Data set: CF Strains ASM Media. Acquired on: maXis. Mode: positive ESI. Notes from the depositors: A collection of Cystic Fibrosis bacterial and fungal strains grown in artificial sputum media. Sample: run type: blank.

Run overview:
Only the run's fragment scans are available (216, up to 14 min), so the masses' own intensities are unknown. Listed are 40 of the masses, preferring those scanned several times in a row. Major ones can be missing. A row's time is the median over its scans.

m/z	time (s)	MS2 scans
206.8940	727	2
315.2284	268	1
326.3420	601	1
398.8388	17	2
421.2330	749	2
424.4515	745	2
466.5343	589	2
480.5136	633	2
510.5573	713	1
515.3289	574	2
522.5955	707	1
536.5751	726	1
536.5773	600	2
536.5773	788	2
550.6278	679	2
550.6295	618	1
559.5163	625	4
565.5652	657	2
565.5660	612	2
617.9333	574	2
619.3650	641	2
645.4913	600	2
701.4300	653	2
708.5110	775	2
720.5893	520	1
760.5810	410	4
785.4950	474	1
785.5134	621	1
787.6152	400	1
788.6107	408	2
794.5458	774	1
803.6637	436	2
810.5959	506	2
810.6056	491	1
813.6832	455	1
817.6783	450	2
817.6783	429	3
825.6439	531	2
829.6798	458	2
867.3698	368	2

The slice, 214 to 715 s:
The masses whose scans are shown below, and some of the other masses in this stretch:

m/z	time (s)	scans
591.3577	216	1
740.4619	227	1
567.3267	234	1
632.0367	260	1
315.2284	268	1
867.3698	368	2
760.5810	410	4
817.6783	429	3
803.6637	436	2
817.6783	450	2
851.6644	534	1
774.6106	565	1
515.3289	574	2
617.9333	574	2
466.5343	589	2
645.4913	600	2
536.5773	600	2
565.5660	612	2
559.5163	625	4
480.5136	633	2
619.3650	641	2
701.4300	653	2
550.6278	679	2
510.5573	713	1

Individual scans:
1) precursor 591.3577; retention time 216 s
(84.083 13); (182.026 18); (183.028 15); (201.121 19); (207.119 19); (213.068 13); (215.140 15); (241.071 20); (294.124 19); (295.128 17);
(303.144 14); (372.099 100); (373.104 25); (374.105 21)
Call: Best ion formula, uncertain: C26H55O14+. This spectrum alone may not be enough to confirm it. Some main peaks are unassigned, so the spectrum may be mixed.

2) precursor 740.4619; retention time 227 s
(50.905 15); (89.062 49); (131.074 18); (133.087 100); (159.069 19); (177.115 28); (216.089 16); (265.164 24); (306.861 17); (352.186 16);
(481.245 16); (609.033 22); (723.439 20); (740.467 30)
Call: Best ion formula, uncertain: C32H70NO17+.
Annotated peaks: m/z 265.164 C12H25O6+; m/z 723.439 C32H67O17+ loss of NH3; m/z 740.467 precursor

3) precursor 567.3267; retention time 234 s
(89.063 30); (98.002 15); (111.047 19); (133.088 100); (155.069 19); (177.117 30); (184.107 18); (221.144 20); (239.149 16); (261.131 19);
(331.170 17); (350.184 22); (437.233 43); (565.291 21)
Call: No formula scored well. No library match.

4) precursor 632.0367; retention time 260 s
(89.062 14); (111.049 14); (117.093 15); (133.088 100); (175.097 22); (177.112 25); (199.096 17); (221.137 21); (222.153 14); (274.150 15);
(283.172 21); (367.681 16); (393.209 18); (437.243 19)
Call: No formula scored well. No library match.

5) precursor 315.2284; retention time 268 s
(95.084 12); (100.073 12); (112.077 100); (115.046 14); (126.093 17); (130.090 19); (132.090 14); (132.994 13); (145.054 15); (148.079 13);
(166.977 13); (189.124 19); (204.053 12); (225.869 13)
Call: C16H31N2O4+; most likely C16H30N2O4 as [M+H]+. No structure assigned. Some main peaks are unassigned, so the spectrum may be mixed.

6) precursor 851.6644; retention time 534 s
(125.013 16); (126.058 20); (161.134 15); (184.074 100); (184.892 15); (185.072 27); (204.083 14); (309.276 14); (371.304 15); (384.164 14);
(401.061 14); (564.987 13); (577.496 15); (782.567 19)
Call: A weak lead: SM 44:5;O3, C49H91N2O7P, [M+H]+. This scan alone may not settle the call.
Annotated peaks: m/z 309.276 C20H37O2+

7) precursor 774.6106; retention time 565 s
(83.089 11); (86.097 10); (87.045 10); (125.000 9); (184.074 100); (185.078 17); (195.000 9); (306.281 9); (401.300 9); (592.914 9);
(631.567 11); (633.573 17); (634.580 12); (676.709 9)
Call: Fragments with one fitting formula: 86.097 C5H12N+. No formula scored well. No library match.

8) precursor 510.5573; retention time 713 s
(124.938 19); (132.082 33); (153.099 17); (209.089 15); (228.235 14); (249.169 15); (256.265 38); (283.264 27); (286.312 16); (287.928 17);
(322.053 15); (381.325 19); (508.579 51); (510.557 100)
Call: Fragments with one fitting formula: 132.082 C9H10N+. No formula scored well. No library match.

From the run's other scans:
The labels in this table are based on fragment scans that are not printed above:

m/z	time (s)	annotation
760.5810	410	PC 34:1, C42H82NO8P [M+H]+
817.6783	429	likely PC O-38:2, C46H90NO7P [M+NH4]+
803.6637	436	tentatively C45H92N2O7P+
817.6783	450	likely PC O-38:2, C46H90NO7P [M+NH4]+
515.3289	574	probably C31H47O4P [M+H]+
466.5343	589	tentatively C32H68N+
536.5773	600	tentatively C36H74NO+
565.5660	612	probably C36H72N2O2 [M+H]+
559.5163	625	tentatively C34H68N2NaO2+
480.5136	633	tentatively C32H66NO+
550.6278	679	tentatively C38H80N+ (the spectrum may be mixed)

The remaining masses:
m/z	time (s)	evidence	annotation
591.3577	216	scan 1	tentatively C26H55O14+ (the spectrum may be mixed)
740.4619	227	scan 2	tentatively C32H70NO17+
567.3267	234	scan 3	no label
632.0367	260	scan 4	no label
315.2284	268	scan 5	probably C16H30N2O4 [M+H]+ (the spectrum may be mixed)
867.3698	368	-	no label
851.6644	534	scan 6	tentatively SM 44:5;O3, C49H91N2O7P [M+H]+
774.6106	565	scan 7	no label
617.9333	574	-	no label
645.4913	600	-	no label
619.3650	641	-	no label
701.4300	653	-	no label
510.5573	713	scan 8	no label